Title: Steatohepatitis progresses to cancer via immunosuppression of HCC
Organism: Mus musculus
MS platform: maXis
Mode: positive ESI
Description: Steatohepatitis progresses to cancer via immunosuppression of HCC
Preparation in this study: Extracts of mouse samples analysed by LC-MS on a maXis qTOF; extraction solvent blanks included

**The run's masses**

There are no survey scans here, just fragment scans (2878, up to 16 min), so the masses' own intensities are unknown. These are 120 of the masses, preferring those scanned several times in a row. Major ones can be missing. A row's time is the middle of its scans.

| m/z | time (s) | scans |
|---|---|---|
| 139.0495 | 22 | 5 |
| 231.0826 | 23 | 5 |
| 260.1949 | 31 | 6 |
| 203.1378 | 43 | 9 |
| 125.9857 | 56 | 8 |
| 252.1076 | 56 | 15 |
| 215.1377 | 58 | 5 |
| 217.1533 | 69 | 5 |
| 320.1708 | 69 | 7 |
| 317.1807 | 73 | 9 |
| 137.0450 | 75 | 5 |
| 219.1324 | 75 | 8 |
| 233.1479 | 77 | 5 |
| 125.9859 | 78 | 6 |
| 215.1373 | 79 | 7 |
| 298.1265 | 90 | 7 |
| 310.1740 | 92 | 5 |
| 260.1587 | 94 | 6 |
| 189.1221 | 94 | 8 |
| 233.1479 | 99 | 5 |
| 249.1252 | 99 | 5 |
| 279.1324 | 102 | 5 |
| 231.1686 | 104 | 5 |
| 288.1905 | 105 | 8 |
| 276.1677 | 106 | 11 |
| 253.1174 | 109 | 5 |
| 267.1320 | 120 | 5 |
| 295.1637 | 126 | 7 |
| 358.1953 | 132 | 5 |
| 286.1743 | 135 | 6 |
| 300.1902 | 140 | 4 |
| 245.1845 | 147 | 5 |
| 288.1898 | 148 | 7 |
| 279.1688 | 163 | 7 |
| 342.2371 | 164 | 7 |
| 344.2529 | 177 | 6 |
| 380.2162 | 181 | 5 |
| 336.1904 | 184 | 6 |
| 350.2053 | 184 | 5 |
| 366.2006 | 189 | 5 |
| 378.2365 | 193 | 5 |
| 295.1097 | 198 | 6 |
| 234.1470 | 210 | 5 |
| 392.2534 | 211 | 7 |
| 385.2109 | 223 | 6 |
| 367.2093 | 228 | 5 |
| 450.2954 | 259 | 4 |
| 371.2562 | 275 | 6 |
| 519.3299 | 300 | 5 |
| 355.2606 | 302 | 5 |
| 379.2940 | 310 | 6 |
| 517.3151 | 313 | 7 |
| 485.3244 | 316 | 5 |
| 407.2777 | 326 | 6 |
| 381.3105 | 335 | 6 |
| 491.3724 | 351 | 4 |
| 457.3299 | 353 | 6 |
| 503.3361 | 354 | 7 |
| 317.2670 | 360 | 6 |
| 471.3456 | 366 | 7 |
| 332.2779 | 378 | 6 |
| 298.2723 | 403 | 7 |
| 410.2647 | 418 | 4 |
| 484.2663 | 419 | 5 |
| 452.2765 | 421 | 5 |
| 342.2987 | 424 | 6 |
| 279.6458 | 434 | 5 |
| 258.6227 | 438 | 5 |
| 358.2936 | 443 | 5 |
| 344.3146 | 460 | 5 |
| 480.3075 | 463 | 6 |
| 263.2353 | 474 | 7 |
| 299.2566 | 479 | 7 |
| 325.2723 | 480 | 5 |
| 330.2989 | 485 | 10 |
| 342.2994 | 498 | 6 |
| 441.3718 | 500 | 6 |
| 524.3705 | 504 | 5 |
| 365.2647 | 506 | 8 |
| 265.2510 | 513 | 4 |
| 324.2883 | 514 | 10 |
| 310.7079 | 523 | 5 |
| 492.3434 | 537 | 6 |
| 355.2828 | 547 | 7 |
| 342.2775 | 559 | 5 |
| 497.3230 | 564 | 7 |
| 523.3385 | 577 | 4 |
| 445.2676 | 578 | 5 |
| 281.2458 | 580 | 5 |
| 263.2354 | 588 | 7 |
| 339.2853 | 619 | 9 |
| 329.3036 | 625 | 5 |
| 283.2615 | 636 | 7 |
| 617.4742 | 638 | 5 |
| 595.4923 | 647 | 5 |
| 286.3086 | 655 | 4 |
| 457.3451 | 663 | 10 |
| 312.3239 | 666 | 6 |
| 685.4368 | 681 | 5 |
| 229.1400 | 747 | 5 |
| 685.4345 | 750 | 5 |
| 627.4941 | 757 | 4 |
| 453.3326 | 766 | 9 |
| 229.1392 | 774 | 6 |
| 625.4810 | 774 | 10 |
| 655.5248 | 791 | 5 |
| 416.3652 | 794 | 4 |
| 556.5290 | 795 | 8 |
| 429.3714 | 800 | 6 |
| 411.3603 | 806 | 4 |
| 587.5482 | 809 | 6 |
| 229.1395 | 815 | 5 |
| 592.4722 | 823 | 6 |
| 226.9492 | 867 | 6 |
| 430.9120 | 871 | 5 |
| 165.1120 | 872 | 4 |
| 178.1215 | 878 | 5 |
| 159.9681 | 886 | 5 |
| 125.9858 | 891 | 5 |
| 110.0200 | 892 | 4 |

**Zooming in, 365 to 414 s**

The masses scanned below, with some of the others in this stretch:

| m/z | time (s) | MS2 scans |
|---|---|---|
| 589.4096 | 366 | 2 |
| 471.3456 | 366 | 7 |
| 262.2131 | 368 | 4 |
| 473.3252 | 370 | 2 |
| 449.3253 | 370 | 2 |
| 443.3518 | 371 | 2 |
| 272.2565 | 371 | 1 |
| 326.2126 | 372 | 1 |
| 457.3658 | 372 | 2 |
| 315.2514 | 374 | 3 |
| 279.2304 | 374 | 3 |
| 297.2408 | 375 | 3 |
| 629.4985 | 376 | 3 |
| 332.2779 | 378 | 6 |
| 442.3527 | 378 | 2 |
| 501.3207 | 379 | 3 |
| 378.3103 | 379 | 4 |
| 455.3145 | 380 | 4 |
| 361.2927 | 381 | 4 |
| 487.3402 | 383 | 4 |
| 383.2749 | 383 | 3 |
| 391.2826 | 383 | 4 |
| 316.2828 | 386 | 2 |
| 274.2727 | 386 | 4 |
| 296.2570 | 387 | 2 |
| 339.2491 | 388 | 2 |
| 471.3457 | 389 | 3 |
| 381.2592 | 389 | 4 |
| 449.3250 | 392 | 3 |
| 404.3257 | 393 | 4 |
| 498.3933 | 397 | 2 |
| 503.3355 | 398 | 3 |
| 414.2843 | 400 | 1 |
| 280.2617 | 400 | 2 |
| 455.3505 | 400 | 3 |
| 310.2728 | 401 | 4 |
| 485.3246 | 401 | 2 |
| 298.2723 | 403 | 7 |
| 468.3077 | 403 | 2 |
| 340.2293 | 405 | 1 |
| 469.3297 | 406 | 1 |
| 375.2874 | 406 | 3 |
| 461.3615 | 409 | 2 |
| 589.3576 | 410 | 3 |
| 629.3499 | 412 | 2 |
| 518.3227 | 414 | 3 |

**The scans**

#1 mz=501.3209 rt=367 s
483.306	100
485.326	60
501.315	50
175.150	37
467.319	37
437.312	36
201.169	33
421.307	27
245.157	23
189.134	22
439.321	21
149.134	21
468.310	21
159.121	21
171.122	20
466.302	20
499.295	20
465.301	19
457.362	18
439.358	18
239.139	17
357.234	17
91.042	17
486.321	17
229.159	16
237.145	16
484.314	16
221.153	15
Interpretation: Tentative composition C30H45O6+. Some main peaks are unassigned, so the spectrum may be mixed.

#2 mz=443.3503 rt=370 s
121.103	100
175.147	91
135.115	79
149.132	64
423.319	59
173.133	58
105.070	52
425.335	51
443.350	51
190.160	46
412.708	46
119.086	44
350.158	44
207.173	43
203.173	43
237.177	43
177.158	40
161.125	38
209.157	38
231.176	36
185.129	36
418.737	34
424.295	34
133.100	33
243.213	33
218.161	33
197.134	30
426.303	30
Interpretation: The ion is C29H47O3+.

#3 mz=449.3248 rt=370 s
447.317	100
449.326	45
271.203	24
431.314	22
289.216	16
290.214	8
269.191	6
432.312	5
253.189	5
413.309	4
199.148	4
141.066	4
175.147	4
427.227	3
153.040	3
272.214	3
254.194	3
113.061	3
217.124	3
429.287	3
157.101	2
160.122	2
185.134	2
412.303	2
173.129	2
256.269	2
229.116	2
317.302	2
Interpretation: C27H45O5+; most likely C27H44O5 as [M+H]+. No structure assigned.

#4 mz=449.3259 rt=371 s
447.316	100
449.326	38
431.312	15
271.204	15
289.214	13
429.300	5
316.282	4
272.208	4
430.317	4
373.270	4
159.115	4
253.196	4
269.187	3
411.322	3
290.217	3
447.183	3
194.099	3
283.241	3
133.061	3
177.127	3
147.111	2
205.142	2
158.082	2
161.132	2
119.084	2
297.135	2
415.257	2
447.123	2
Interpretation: Tentative composition C27H45O5+.

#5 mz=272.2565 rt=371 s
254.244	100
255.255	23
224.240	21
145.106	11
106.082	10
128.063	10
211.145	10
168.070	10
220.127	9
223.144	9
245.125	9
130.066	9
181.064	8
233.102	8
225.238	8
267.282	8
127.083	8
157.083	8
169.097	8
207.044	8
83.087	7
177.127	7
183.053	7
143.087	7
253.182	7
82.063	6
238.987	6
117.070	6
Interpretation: C16H34NO2+; most likely C16H33NO2 as [M+H]+. No structure assigned. Confidence 0.79.
Peaks:
  m/z 82.063 C5H8N+
  m/z 254.244 C16H32NO+ (H2O lost)

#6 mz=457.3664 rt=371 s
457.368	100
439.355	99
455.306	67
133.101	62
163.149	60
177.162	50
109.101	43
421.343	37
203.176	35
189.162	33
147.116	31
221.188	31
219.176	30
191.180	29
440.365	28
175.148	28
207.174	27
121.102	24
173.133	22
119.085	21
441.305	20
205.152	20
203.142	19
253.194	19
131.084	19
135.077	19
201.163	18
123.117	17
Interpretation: C30H49O3+; most likely C30H48O3 as [M+H]+. No structure assigned. Confidence 0.80.
Peaks:
  m/z 109.101 C8H13+
  m/z 119.085 C9H11+
  m/z 123.117 C9H15+
  m/z 131.084 C10H11+
  m/z 133.101 C10H13+
  m/z 147.116 C11H15+
  m/z 173.133 C13H17+
  m/z 175.148 C13H19+
  m/z 177.162 C13H21+
  m/z 189.162 C14H21+
  m/z 191.180 C14H23+
  m/z 201.163 C15H21+
  m/z 203.142 C14H19O+
  m/z 207.174 C14H23O+
  m/z 221.188 C15H25O+
  m/z 253.194 C19H25+
  m/z 421.343 C30H45O+ (2 H2O lost)
  m/z 439.355 C30H47O2+ (H2O lost)
  m/z 457.368 precursor

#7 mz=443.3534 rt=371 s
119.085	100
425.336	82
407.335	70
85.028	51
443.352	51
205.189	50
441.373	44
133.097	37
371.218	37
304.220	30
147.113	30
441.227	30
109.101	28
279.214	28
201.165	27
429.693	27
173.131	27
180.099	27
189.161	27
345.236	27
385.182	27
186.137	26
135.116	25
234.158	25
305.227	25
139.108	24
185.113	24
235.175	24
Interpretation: The ion is C29H47O3+. This scan alone may not settle the call. Some main peaks are unassigned, so the spectrum may be mixed.

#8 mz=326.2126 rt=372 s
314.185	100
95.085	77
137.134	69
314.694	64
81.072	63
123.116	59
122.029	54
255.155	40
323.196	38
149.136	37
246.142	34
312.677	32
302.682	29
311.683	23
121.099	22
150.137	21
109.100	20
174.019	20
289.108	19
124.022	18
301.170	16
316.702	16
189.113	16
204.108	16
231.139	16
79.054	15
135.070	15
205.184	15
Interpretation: The ion is C18H32NO2S+. This scan alone may not settle the call. Some main peaks are unassigned, so the spectrum may be mixed.

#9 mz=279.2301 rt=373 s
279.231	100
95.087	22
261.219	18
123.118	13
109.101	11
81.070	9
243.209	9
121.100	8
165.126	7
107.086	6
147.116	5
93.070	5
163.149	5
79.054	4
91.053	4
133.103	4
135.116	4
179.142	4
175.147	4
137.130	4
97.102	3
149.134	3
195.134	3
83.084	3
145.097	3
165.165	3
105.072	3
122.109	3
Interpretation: The ion is C18H31O2+. Confidence 1.00. Likely class: Fatty Acyls.
Peaks:
  m/z 79.054 C6H7+
  m/z 81.070 C6H9+ (C12H22O2 lost)
  m/z 83.084 C6H11+ (C12H20O2 lost)
  m/z 91.053 C7H7+ (C11H24O2 lost)
  m/z 93.070 C7H9+ (C11H22O2 lost)
  m/z 107.086 C8H11+ (C10H20O2 lost)
  m/z 109.101 C8H13+ (C10H18O2 lost)
  m/z 121.100 C9H13+ (C9H18O2 lost)
  m/z 135.116 C10H15+ (C8H16O2 lost)
  m/z 147.116 C11H15+ (C7H16O2 lost)
  m/z 165.126 C11H17O+ (C7H14O lost)
  m/z 175.147 C13H19+ (C5H12O2 lost)
  m/z 179.142 C12H19O+ (C6H12O lost)
  m/z 243.209 C18H27+ (2 H2O lost)
  m/z 261.219 C18H29O+ (H2O lost)
  m/z 279.231 precursor

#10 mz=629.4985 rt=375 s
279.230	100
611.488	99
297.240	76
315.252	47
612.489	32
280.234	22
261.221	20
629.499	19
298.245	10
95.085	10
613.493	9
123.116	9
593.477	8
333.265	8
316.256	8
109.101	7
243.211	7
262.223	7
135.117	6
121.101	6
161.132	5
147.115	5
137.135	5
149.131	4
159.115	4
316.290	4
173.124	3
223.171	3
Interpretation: The ion is C36H69O8+. Confidence 0.93.
Peaks:
  m/z 95.085 C7H11+
  m/z 109.101 C8H13+
  m/z 121.101 C9H13+
  m/z 123.116 C9H15+
  m/z 135.117 C10H15+
  m/z 147.115 C11H15+
  m/z 161.132 C12H17+
  m/z 243.211 C18H27+
  m/z 261.221 C18H29O+
  m/z 279.230 C18H31O2+
  m/z 297.240 C18H33O3+
  m/z 315.252 C18H35O4+
  m/z 593.477 C36H65O6+ (2 H2O lost)
  m/z 611.488 C36H67O7+ (H2O lost)
  m/z 629.499 precursor

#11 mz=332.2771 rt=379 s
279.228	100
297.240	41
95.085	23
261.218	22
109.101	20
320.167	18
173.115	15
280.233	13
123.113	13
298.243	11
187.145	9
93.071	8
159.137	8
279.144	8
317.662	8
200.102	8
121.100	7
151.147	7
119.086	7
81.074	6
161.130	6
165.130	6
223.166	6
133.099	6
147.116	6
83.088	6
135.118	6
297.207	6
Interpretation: Tentative composition C18H38NO4+. This scan alone may not settle the call. Confidence 0.81.
Peaks:
  m/z 95.085 C7H11+
  m/z 109.101 C8H13+
  m/z 119.086 C9H11+
  m/z 121.100 C9H13+
  m/z 133.099 C10H13+
  m/z 147.116 C11H15+
  m/z 151.147 C11H19+
  m/z 159.137 C9H19O2+ (C9H19NO2 lost)
  m/z 161.130 C12H17+
  m/z 173.115 C9H17O3+ (C9H21NO lost)
  m/z 261.218 C18H29O+
  m/z 279.228 C18H31O2+ (2 H2O + NH3 lost)
  m/z 297.240 C18H33O3+ (H2O + NH3 lost)

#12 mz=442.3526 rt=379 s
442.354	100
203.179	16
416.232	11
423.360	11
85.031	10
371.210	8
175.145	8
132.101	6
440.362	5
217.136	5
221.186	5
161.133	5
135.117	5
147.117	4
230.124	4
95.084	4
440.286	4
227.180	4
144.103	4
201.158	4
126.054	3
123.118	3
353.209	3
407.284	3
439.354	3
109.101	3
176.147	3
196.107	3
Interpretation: Tentative composition C25H48NO5+. This scan alone may not settle the call.

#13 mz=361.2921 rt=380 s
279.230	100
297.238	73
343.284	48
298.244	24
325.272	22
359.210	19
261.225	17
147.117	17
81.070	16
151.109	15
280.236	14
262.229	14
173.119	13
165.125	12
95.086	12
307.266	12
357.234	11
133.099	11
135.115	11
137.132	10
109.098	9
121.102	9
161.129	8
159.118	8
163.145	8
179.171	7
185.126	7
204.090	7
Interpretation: C20H41O5+; most likely C20H40O5 as [M+H]+. No structure assigned. Confidence 0.94. Likely class: Fatty Acyls.
Ranked candidates for C20H40O5 [M+H]+:
  12-ethoxy-9,13-dihydroxyoctadecanoic acid, CCCCCC(O)C(CCC(O)CCCCCCCC(=O)O)OCC 0.13
  ethyl 9,10,18-trihydroxyoctadecanoate, CCOC(=O)CCCCCCCC(O)C(O)CCCCCCCCO 0.11
  ethyl 9,10,12-trihydroxyoctadecanoate, CCCCCCC(O)CC(O)C(O)CCCCCCCC(=O)OCC 0.05
  CCOC(CCCCCCCC(=O)O)C(O)CCCCCCCCO (in silico) 0.05
  other 0.66
Peaks:
  m/z 81.070 C6H9+
  m/z 95.086 C7H11+
  m/z 133.099 C10H13+
  m/z 135.115 C10H15+
  m/z 137.132 C10H17+
  m/z 147.117 C11H15+
  m/z 279.230 C18H31O2+
  m/z 297.238 C18H33O3+
  m/z 325.272 C20H37O3+ (2 H2O lost)
  m/z 343.284 C20H39O4+ (H2O lost)

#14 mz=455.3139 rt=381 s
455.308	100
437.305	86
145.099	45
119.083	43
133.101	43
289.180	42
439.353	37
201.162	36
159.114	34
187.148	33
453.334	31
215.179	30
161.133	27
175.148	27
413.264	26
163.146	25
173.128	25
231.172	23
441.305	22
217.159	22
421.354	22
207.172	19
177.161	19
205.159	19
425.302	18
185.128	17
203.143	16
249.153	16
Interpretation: Losses from the precursor: H2O to 437.305, CH2O to 425.302. Small ions: 133.101 C10H13+.

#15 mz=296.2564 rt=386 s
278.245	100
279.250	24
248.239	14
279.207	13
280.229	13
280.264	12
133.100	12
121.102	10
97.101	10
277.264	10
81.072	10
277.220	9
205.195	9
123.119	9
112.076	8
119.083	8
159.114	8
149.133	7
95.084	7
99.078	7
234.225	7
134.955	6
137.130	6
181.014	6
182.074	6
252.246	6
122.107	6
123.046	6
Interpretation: The ion is C18H34NO2+. Confidence 0.98.
Peaks:
  m/z 97.101 C7H13+ (C11H21NO2 lost)
  m/z 112.076 C6H10NO+ (C12H24O lost)
  m/z 133.100 C10H13+
  m/z 137.130 C10H17+ (C8H17NO2 lost)
  m/z 149.133 C11H17+ (C7H17NO2 lost)
  m/z 205.195 C15H25+ (C3H9NO2 lost)
  m/z 278.245 C18H32NO+ (H2O lost)

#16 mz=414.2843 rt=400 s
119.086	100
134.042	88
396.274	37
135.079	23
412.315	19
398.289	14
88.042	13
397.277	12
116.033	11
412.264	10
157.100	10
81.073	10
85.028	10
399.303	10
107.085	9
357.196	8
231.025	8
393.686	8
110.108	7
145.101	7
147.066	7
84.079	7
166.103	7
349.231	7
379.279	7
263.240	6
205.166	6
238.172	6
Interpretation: Tentative composition C22H40NO6+. Confidence 0.63.
Peaks:
  m/z 84.079 C5H10N+
  m/z 85.028 C4H5O2+
  m/z 107.085 C8H11+
  m/z 116.033 C4H6NO3+
  m/z 119.086 C9H11+
  m/z 135.079 C9H11O+
  m/z 145.101 C11H13+
  m/z 147.066 C6H11O4+
  m/z 157.100 C12H13+
  m/z 396.274 C22H38NO5+ (H2O lost)

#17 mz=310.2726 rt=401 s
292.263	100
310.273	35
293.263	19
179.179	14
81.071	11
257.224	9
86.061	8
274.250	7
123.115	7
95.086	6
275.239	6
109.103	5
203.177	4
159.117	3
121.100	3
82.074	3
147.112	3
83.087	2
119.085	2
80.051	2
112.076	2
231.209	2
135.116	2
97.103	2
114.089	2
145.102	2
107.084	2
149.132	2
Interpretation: The ion is C19H36NO2+. Confidence 1.00.
Peaks:
  m/z 81.071 C6H9+
  m/z 86.061 C4H8NO+
  m/z 95.086 C7H11+
  m/z 179.179 C13H23+ (C6H13NO2 lost)
  m/z 257.224 C19H29+ (2 H2O + NH3 lost)
  m/z 274.250 C19H32N+ (2 H2O lost)
  m/z 292.263 C19H34NO+ (H2O lost)
  m/z 310.273 precursor

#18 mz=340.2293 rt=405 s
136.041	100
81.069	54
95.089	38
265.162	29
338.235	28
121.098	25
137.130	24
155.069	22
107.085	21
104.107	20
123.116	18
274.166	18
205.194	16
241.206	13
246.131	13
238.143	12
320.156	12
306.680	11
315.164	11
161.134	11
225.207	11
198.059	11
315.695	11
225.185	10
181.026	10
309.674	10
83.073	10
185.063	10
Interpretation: Tentative composition C19H34NO2S+. Confidence 0.83.
Ranked candidates for C19H33NO2S [M+H]+:
  S-[(2E,6E)-farnesyl]-cysteine methyl ester, COC(=O)C(N)CSCC=C(C)CCC=C(C)CCC=C(C)C 0.29
  COCCNC(=S)OCC=C(C)CCC=C(C)CCC=C(C)C 0.06
  CC(C)=CCCC(C)=CCCC(C)=CCSCCC(N)C(=O)O 0.04
  other 0.61
Peaks:
  m/z 81.069 C6H9+
  m/z 104.107 C5H14NO+
  m/z 107.085 C8H11+
  m/z 123.116 C9H15+
  m/z 136.041 C4H10NO2S+
  m/z 185.063 C9H13O2S+ (C10H21N lost)
  m/z 198.059 C9H12NO2S+ (C10H22 lost)
  m/z 205.194 C15H25+ (C4H9NO2S lost)
  m/z 225.185 C14H25O2+ (C5H9NS lost)
  m/z 265.162 C16H25OS+ (C3H9NO lost)

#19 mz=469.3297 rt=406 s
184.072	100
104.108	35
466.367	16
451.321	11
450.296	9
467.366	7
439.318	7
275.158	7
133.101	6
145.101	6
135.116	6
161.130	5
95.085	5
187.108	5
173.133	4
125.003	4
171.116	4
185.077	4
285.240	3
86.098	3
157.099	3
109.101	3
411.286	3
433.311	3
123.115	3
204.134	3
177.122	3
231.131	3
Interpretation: Losses from the precursor: H2O to 451.321. Small ions: 145.101 C11H13+, 135.116 C10H15+, 133.101 C10H13+.

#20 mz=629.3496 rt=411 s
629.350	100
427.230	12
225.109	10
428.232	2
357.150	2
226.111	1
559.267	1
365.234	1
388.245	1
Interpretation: Tentative composition C30H54NaO12+. Confidence 0.76.
Peaks:
  m/z 559.267 C25H44NaO12+ (C5H10 lost)
  m/z 629.350 precursor

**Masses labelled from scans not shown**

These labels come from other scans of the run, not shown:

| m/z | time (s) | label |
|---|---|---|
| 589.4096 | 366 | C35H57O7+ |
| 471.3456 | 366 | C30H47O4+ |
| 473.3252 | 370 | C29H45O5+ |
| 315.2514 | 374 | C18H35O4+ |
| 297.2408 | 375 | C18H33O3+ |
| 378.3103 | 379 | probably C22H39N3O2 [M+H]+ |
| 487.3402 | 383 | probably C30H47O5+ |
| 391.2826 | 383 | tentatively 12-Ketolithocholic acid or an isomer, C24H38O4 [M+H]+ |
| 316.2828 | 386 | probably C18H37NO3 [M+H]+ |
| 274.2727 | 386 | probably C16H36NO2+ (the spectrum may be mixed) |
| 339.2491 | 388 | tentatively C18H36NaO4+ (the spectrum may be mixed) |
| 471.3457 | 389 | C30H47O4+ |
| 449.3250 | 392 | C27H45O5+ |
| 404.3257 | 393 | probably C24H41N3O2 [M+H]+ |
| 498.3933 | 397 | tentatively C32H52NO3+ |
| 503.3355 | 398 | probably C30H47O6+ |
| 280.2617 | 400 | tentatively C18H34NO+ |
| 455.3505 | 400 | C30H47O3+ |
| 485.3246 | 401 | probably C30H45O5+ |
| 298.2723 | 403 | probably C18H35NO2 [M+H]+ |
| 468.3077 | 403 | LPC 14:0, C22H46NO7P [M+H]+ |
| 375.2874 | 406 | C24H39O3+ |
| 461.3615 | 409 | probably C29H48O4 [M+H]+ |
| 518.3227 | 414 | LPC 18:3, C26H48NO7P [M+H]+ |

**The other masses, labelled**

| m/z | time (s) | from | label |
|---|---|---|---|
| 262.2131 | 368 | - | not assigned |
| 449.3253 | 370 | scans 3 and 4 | probably C27H44O5 [M+H]+ |
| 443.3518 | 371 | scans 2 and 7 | probably C29H47O3+ |
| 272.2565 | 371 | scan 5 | probably C16H33NO2 [M+H]+ |
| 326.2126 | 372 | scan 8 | probably C18H32NO2S+ (the spectrum may be mixed) |
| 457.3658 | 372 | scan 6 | probably C30H48O3 [M+H]+ |
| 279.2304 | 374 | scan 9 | C18H31O2+ |
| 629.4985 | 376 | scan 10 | C36H69O8+ |
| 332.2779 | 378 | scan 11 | tentatively C18H38NO4+ |
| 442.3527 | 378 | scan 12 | tentatively C25H48NO5+ |
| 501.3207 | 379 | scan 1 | tentatively C30H45O6+ (the spectrum may be mixed) |
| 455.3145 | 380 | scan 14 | not assigned |
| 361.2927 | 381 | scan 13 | probably C20H40O5 [M+H]+ |
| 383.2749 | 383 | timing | probably [M+Na]+ of the molecule that gives 361.2927 (C20H40O5) |
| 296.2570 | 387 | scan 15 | C18H34NO2+ |
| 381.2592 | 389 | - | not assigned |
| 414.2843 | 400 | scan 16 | tentatively C22H40NO6+ |
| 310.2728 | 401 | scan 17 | C19H36NO2+ |
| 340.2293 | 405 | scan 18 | tentatively C19H34NO2S+ |
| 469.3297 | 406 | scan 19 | not assigned |
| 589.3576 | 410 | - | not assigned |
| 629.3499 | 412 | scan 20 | tentatively C30H54NaO12+ |

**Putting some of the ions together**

- At 381 s, 2 masses probably come from one molecule, C20H40O5: 361.2927 [M+H]+ and 383.2749 [M+Na]+.